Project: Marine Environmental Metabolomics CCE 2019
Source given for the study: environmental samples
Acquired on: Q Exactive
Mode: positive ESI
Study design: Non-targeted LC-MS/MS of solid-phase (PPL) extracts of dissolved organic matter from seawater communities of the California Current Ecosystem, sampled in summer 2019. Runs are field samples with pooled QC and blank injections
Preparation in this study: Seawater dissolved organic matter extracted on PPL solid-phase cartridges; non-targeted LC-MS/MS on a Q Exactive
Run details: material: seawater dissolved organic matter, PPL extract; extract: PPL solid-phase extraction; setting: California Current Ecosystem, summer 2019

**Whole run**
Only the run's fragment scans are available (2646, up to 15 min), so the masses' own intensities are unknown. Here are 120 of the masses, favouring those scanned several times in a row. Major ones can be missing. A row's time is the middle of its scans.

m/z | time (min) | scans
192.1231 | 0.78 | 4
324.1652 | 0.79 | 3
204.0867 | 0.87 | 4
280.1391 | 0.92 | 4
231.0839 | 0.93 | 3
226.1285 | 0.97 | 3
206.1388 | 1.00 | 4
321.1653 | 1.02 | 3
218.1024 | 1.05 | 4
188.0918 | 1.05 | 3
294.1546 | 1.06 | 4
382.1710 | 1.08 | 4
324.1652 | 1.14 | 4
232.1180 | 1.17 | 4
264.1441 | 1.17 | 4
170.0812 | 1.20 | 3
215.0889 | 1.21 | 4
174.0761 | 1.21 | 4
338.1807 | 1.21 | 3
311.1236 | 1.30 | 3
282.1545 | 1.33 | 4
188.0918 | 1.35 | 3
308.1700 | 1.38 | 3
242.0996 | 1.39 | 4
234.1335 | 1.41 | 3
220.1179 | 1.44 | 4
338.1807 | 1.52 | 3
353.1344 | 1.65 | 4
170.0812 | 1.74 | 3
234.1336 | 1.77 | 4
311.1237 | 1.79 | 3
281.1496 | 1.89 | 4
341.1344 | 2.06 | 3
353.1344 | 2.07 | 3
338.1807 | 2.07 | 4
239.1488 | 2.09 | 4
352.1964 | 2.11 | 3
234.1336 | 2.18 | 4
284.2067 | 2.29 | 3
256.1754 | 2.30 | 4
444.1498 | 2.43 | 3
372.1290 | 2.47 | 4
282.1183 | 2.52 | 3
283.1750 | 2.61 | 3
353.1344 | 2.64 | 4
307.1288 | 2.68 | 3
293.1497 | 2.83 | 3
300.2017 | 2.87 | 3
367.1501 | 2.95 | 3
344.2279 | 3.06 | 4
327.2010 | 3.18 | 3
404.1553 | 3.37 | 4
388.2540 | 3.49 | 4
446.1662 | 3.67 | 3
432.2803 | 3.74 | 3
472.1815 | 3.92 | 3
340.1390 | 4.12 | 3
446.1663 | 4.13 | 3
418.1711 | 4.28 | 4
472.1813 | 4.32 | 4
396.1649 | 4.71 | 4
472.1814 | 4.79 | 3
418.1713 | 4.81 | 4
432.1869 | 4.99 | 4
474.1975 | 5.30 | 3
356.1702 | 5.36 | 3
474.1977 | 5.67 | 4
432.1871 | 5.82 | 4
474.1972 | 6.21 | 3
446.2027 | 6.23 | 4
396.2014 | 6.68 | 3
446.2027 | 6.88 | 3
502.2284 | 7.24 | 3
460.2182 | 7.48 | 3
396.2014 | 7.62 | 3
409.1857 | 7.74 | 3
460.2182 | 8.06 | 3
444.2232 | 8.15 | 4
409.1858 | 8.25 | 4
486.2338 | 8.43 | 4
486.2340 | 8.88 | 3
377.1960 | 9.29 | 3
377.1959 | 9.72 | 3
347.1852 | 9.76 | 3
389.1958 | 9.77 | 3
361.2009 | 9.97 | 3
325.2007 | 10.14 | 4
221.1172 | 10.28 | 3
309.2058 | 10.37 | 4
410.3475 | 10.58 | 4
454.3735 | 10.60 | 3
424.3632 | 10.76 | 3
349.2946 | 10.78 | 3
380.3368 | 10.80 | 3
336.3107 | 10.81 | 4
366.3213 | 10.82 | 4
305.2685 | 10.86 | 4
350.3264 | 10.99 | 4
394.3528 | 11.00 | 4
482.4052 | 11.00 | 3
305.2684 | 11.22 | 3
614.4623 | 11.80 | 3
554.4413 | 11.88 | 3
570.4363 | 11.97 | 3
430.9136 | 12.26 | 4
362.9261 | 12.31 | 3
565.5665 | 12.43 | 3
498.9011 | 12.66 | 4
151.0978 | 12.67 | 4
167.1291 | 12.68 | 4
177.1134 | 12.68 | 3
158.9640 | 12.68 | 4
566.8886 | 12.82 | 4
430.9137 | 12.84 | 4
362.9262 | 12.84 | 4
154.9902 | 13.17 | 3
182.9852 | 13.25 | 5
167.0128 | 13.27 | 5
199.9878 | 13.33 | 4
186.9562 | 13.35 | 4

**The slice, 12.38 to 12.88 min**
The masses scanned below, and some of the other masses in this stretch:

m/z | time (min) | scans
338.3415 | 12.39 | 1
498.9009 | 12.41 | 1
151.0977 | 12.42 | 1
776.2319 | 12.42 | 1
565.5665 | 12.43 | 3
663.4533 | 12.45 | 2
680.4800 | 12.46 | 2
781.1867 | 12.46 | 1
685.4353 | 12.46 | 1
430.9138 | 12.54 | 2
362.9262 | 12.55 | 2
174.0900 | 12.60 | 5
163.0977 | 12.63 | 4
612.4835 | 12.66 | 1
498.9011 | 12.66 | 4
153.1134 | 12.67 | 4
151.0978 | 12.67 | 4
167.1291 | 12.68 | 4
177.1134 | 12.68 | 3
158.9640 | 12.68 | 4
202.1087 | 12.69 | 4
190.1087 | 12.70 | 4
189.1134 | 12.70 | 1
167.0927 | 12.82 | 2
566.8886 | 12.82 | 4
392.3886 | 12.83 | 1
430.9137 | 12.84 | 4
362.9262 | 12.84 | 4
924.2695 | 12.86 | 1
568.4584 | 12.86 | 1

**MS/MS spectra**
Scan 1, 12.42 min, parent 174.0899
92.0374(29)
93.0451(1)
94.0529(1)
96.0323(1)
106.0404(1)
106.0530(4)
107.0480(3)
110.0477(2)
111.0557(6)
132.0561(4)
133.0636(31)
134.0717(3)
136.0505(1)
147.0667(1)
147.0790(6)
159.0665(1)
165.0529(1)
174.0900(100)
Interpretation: Losses from the precursor: HCN to 147.0790. By mass alone: 134.0717 C7H8N3+, 132.0561 C7H6N3+.

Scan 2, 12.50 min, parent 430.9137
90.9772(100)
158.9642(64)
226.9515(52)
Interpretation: Likely salt cluster ion. Estimated probability 0.84.

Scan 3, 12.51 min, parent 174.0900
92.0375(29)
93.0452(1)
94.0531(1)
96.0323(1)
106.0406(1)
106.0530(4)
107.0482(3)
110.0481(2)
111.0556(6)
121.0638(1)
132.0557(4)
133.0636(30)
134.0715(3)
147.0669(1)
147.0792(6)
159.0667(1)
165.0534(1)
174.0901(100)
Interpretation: Losses from the precursor: HCN to 147.0792. By mass alone: 134.0715 C7H8N3+, 132.0557 C7H6N3+.

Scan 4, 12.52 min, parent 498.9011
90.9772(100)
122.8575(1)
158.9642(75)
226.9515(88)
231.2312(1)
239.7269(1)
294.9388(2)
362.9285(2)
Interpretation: Likely salt cluster ion. Estimated probability 0.96.

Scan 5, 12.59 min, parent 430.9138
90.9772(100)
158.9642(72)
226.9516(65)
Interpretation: Likely salt cluster ion. Estimated probability 0.84.

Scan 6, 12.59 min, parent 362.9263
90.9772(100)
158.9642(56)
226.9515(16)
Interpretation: Likely salt cluster ion. Estimated probability 0.94.

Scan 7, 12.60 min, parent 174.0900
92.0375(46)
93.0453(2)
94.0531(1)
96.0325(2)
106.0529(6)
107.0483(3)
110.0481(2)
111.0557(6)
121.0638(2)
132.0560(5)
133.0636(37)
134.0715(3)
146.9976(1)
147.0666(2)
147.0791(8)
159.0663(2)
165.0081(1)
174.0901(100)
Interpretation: Losses from the precursor: HCN to 147.0791. By mass alone: 134.0715 C7H8N3+, 132.0560 C7H6N3+.

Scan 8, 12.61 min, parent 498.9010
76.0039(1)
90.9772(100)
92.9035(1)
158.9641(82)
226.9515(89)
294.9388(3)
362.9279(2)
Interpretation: Likely salt cluster ion. Estimated probability 0.96.

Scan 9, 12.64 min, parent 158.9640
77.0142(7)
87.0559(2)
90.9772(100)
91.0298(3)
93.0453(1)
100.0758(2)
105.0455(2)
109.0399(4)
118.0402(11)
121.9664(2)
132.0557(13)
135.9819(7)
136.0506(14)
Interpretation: Not annotated.

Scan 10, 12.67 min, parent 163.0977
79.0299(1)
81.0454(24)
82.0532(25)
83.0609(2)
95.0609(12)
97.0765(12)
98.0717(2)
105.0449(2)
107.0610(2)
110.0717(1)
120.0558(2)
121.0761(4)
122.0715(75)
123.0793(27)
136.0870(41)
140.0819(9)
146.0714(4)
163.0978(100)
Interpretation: The ion is C8H11N4+. Estimated probability 1.00.
Fragment ions:
m/z 81.0454 C4H5N2+ (C4H6N2 lost)
m/z 95.0609 C5H7N2+ (C3H4N2 lost)
m/z 97.0765 C5H9N2+ (C3H2N2 lost)
m/z 121.0761 C7H9N2+ (CH2N2 lost)
m/z 122.0715 C6H8N3+ (C2H3N lost)
m/z 123.0793 C6H9N3+•
m/z 136.0870 C7H10N3+ (HCN lost)
m/z 146.0714 C8H8N3+ (NH3 lost)
m/z 163.0978 precursor

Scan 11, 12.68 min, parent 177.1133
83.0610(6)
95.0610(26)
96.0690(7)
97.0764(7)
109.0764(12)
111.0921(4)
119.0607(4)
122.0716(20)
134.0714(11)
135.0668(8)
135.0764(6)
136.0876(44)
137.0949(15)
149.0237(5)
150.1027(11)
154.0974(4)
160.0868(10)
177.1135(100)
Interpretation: The ion is C9H13N4+. Estimated probability 1.00.
Fragment ions:
m/z 83.0610 C4H7N2+ (C5H6N2 lost)
m/z 95.0610 C5H7N2+ (C4H6N2 lost)
m/z 97.0764 C5H9N2+ (C4H4N2 lost)
m/z 109.0764 C6H9N2+ (C3H4N2 lost)
m/z 111.0921 C6H11N2+ (C3H2N2 lost)
m/z 119.0607 C7H7N2+ (C2H6N2 lost)
m/z 122.0716 C6H8N3+ (C3H5N lost)
m/z 134.0714 C7H8N3+ (C2H5N lost)
m/z 135.0668 C6H7N4+ (C3H6 lost)
m/z 136.0876 C7H10N3+ (C2H3N lost)
m/z 137.0949 C7H11N3+•
m/z 150.1027 C8H12N3+ (HCN lost)
m/z 160.0868 C9H10N3+ (NH3 lost)
m/z 177.1135 precursor

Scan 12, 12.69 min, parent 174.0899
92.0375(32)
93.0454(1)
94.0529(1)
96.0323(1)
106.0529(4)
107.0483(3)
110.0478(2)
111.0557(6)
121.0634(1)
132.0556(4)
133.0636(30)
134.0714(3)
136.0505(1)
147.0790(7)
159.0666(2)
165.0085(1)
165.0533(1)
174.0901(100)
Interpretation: Losses from the precursor: HCN to 147.0790. By mass alone: 159.0666 C8H7N4+, 134.0714 C7H8N3+, 132.0556 C7H6N3+.

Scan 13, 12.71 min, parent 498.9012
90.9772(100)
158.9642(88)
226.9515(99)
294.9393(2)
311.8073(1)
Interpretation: Likely salt cluster ion. Estimated probability 0.96.

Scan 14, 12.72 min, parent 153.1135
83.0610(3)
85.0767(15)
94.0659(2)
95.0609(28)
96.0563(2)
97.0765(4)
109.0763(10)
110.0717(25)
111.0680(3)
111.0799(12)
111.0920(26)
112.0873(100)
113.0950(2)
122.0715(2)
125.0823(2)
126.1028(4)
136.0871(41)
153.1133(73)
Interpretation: The ion is C7H13N4+. Estimated probability 1.00.
Fragment ions:
m/z 85.0767 C4H9N2+ (C3H4N2 lost)
m/z 95.0609 C5H7N2+ (C2H6N2 lost)
m/z 109.0763 C6H9N2+ (CH4N2 lost)
m/z 110.0717 C5H8N3+ (C2H5N lost)
m/z 111.0920 C6H11N2+ (CH2N2 lost)
m/z 112.0873 C5H10N3+ (C2H3N lost)
m/z 126.1028 C6H12N3+ (HCN lost)
m/z 136.0871 C7H10N3+ (NH3 lost)
m/z 153.1133 precursor

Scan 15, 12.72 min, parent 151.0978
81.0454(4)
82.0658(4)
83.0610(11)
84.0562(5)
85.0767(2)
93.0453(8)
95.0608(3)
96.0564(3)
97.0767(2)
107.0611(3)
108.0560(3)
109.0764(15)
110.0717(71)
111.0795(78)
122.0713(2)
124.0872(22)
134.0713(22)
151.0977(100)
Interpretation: The ion is C7H11N4+. Estimated probability 0.99.
Fragment ions:
m/z 81.0454 C4H5N2+ (C3H6N2 lost)
m/z 82.0658 C5H8N+ (C2H3N3 lost)
m/z 83.0610 C4H7N2+ (C3H4N2 lost)
m/z 84.0562 C3H6N3+ (C4H5N lost)
m/z 93.0453 C5H5N2+ (C2H6N2 lost)
m/z 95.0608 C5H7N2+ (C2H4N2 lost)
m/z 107.0611 C6H7N2+ (CH4N2 lost)
m/z 109.0764 C6H9N2+ (CH2N2 lost)
m/z 110.0717 C5H8N3+ (C2H3N lost)
m/z 124.0872 C6H10N3+ (HCN lost)
m/z 134.0713 C7H8N3+ (NH3 lost)
m/z 151.0977 precursor

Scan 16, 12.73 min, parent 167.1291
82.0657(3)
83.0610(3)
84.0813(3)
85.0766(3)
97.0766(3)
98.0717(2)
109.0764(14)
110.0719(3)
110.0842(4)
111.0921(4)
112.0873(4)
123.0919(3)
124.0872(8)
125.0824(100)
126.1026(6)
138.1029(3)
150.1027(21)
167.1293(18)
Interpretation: Likely formula C8H14N4 ([M+H]+, ion C8H15N4+). Estimated probability 0.89.
Fragment ions:
m/z 109.0764 C6H9N2+ (C2H6N2 lost)
m/z 111.0921 C6H11N2+ (C2H4N2 lost)
m/z 124.0872 C6H10N3+ (C2H5N lost)
m/z 125.0824 C5H9N4+ (C3H6 lost)
m/z 126.1026 C6H12N3+ (C2H3N lost)
m/z 150.1027 C8H12N3+ (NH3 lost)
m/z 167.1293 precursor

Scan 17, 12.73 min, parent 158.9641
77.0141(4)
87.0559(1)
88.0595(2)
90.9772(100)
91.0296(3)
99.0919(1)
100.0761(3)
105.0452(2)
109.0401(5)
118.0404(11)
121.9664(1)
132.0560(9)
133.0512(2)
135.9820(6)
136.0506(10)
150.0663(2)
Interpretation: Not annotated.

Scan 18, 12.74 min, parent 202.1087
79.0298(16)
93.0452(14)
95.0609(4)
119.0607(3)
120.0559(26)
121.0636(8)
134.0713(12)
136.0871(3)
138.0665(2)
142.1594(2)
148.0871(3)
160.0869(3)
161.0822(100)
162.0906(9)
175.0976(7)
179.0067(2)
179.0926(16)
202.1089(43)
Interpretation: The ion is C10H12N5+. Estimated probability 0.99.
Fragment ions:
m/z 79.0298 C4H3N2+ (C6H9N3 lost)
m/z 93.0452 C5H5N2+ (C5H7N3 lost)
m/z 120.0559 C6H6N3+ (C4H6N2 lost)
m/z 134.0713 C7H8N3+ (C3H4N2 lost)
m/z 161.0822 C8H9N4+ (C2H3N lost)
m/z 175.0976 C9H11N4+ (HCN lost)
m/z 202.1089 precursor

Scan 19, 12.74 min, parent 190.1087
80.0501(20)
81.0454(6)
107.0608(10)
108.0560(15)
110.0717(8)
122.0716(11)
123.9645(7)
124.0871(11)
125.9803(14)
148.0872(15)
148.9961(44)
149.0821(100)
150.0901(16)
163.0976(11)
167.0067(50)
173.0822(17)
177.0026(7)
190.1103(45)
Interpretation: The ion is C9H12N5+. Estimated probability 0.99.
Fragment ions:
m/z 80.0501 C5H6N+ (C4H6N4 lost)
m/z 81.0454 C4H5N2+ (C5H7N3 lost)
m/z 107.0608 C6H7N2+ (C3H5N3 lost)
m/z 108.0560 C5H6N3+ (C4H6N2 lost)
m/z 110.0717 C5H8N3+ (C4H4N2 lost)
m/z 122.0716 C6H8N3+ (C3H4N2 lost)
m/z 124.0871 C6H10N3+ (C3H2N2 lost)
m/z 148.0872 C8H10N3+ (CH2N2 lost)
m/z 149.0821 C7H9N4+ (C2H3N lost)
m/z 150.0901 C7H10N4+•
m/z 163.0976 C8H11N4+ (HCN lost)
m/z 173.0822 C9H9N4+ (NH3 lost)
m/z 190.1103 precursor

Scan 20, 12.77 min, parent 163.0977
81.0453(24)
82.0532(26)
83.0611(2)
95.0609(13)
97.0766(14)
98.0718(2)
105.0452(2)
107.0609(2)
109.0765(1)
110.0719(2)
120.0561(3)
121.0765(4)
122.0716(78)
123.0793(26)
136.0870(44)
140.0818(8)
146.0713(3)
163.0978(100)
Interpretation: The ion is C8H11N4+. Estimated probability 1.00.
Fragment ions:
m/z 81.0453 C4H5N2+ (C4H6N2 lost)
m/z 95.0609 C5H7N2+ (C3H4N2 lost)
m/z 97.0766 C5H9N2+ (C3H2N2 lost)
m/z 121.0765 C7H9N2+ (CH2N2 lost)
m/z 122.0716 C6H8N3+ (C2H3N lost)
m/z 123.0793 C6H9N3+•
m/z 136.0870 C7H10N3+ (HCN lost)
m/z 163.0978 precursor

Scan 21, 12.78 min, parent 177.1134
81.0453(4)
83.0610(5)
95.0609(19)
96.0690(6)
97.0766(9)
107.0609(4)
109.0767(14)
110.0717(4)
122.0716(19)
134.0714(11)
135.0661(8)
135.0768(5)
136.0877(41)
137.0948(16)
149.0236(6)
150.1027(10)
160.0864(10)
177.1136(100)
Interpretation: The ion is C9H13N4+. Estimated probability 1.00.
Fragment ions:
m/z 81.0453 C4H5N2+ (C5H8N2 lost)
m/z 83.0610 C4H7N2+ (C5H6N2 lost)
m/z 95.0609 C5H7N2+ (C4H6N2 lost)
m/z 97.0766 C5H9N2+ (C4H4N2 lost)
m/z 107.0609 C6H7N2+ (C3H6N2 lost)
m/z 109.0767 C6H9N2+ (C3H4N2 lost)
m/z 110.0717 C5H8N3+ (C4H5N lost)
m/z 122.0716 C6H8N3+ (C3H5N lost)
m/z 134.0714 C7H8N3+ (C2H5N lost)
m/z 135.0661 C6H7N4+ (C3H6 lost)
m/z 136.0877 C7H10N3+ (C2H3N lost)
m/z 137.0948 C7H11N3+•
m/z 150.1027 C8H12N3+ (HCN lost)
m/z 160.0864 C9H10N3+ (NH3 lost)
m/z 177.1136 precursor

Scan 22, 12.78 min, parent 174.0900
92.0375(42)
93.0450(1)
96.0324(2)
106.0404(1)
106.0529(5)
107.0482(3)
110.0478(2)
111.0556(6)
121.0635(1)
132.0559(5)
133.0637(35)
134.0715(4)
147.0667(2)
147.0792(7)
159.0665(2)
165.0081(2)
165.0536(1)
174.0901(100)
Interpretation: Losses from the precursor: HCN to 147.0792. By mass alone: 134.0715 C7H8N3+, 132.0559 C7H6N3+.

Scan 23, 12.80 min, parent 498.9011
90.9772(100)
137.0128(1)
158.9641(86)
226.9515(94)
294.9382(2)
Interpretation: Likely salt cluster ion. Estimated probability 0.96.

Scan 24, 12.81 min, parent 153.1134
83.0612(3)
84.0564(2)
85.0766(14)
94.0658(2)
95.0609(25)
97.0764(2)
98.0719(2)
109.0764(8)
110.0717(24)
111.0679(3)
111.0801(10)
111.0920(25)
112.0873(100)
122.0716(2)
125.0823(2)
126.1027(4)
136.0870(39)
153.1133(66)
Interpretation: The ion is C7H13N4+. Estimated probability 1.00.
Fragment ions:
m/z 85.0766 C4H9N2+ (C3H4N2 lost)
m/z 95.0609 C5H7N2+ (C2H6N2 lost)
m/z 109.0764 C6H9N2+ (CH4N2 lost)
m/z 110.0717 C5H8N3+ (C2H5N lost)
m/z 111.0920 C6H11N2+ (CH2N2 lost)
m/z 112.0873 C5H10N3+ (C2H3N lost)
m/z 126.1027 C6H12N3+ (HCN lost)
m/z 136.0870 C7H10N3+ (NH3 lost)
m/z 153.1133 precursor

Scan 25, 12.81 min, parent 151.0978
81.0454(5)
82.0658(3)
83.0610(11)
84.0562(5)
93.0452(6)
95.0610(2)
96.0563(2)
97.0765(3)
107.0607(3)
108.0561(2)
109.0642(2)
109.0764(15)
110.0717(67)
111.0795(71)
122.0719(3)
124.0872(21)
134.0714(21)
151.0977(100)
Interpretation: The ion is C7H11N4+. Estimated probability 0.99.
Fragment ions:
m/z 81.0454 C4H5N2+ (C3H6N2 lost)
m/z 82.0658 C5H8N+ (C2H3N3 lost)
m/z 83.0610 C4H7N2+ (C3H4N2 lost)
m/z 84.0562 C3H6N3+ (C4H5N lost)
m/z 93.0452 C5H5N2+ (C2H6N2 lost)
m/z 107.0607 C6H7N2+ (CH4N2 lost)
m/z 109.0764 C6H9N2+ (CH2N2 lost)
m/z 110.0717 C5H8N3+ (C2H3N lost)
m/z 124.0872 C6H10N3+ (HCN lost)
m/z 134.0714 C7H8N3+ (NH3 lost)
m/z 151.0977 precursor

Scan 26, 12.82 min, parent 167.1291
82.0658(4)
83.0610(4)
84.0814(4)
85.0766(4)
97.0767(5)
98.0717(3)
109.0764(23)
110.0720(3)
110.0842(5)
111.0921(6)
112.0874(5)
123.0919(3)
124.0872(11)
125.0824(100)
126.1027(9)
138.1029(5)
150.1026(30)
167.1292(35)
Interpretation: Likely formula C8H14N4 ([M+H]+, ion C8H15N4+). Estimated probability 0.89.
Fragment ions:
m/z 83.0610 C4H7N2+ (C4H8N2 lost)
m/z 84.0814 C5H10N+ (C3H5N3 lost)
m/z 85.0766 C4H9N2+ (C4H6N2 lost)
m/z 97.0767 C5H9N2+ (C3H6N2 lost)
m/z 109.0764 C6H9N2+ (C2H6N2 lost)
m/z 111.0921 C6H11N2+ (C2H4N2 lost)
m/z 112.0874 C5H10N3+ (C3H5N lost)
m/z 124.0872 C6H10N3+ (C2H5N lost)
m/z 125.0824 C5H9N4+ (C3H6 lost)
m/z 126.1027 C6H12N3+ (C2H3N lost)
m/z 138.1029 C7H12N3+ (CH3N lost)
m/z 150.1026 C8H12N3+ (NH3 lost)
m/z 167.1292 precursor

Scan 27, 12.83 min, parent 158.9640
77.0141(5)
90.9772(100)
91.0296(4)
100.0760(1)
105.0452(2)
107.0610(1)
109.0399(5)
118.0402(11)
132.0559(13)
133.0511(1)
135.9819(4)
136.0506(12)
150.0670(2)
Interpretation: Not annotated.

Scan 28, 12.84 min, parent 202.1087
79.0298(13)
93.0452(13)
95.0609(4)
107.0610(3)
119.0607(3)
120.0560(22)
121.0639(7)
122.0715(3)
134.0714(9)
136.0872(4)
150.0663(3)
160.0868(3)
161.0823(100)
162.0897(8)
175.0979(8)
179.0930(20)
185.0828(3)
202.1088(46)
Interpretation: The ion is C10H12N5+. Estimated probability 0.99.
Fragment ions:
m/z 79.0298 C4H3N2+ (C6H9N3 lost)
m/z 93.0452 C5H5N2+ (C5H7N3 lost)
m/z 120.0560 C6H6N3+ (C4H6N2 lost)
m/z 134.0714 C7H8N3+ (C3H4N2 lost)
m/z 161.0823 C8H9N4+ (C2H3N lost)
m/z 175.0979 C9H11N4+ (HCN lost)
m/z 202.1088 precursor

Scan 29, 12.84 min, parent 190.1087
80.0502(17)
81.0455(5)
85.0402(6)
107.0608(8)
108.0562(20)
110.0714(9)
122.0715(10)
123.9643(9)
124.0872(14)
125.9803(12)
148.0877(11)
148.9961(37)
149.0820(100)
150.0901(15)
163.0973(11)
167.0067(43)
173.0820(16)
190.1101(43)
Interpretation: The ion is C9H12N5+. Estimated probability 0.99.
Fragment ions:
m/z 80.0502 C5H6N+ (C4H6N4 lost)
m/z 81.0455 C4H5N2+ (C5H7N3 lost)
m/z 107.0608 C6H7N2+ (C3H5N3 lost)
m/z 108.0562 C5H6N3+ (C4H6N2 lost)
m/z 110.0714 C5H8N3+ (C4H4N2 lost)
m/z 122.0715 C6H8N3+ (C3H4N2 lost)
m/z 124.0872 C6H10N3+ (C3H2N2 lost)
m/z 148.0877 C8H10N3+ (CH2N2 lost)
m/z 149.0820 C7H9N4+ (C2H3N lost)
m/z 150.0901 C7H10N4+•
m/z 163.0973 C8H11N4+ (HCN lost)
m/z 173.0820 C9H9N4+ (NH3 lost)
m/z 190.1101 precursor

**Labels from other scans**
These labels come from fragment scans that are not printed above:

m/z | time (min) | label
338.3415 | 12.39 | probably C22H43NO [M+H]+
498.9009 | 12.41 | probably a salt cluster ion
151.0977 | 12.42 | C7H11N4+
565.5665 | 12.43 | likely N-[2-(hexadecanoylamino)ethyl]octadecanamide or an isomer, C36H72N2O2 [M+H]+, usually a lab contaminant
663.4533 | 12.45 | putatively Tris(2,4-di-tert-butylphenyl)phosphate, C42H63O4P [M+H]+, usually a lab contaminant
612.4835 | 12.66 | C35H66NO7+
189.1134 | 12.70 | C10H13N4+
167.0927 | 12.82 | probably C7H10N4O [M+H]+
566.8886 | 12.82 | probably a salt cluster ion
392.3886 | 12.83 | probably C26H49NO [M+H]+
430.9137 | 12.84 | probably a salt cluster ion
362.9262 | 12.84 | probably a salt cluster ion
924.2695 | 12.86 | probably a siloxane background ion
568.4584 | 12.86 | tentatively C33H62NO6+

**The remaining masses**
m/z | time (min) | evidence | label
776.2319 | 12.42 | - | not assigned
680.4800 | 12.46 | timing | probably [M+NH4]+ of the molecule that gives 663.4533 (putatively Tris(2,4-di-tert-butylphenyl)phosphate), usually a lab contaminant
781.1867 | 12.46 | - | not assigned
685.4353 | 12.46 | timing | probably [M+Na]+ of the molecule that gives 663.4533 (putatively Tris(2,4-di-tert-butylphenyl)phosphate), usually a lab contaminant
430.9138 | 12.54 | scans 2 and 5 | probably a salt cluster ion
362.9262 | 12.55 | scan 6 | probably a salt cluster ion
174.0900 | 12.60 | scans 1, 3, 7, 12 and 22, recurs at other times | not assigned (perhaps background, or a peak's tail)
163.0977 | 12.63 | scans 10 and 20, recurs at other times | C8H11N4+ (perhaps background, or a peak's tail)
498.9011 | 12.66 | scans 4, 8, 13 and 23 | probably a salt cluster ion
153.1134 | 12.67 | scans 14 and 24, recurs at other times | C7H13N4+ (perhaps background, or a peak's tail)
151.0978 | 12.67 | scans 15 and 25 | C7H11N4+
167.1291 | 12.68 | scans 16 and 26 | probably C8H14N4 [M+H]+
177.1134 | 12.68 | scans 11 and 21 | C9H13N4+
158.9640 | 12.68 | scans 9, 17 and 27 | not assigned
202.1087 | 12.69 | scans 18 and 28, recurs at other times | C10H12N5+ (perhaps background, or a peak's tail)
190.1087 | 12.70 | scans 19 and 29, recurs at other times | C9H12N5+ (perhaps background, or a peak's tail)

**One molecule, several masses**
- At 12.45 min, 3 masses probably come from one molecule, putatively Tris(2,4-di-tert-butylphenyl)phosphate (C42H63O4P), usually a lab contaminant: 663.4533 [M+H]+, 685.4353 [M+Na]+ and 680.4800 [M+NH4]+.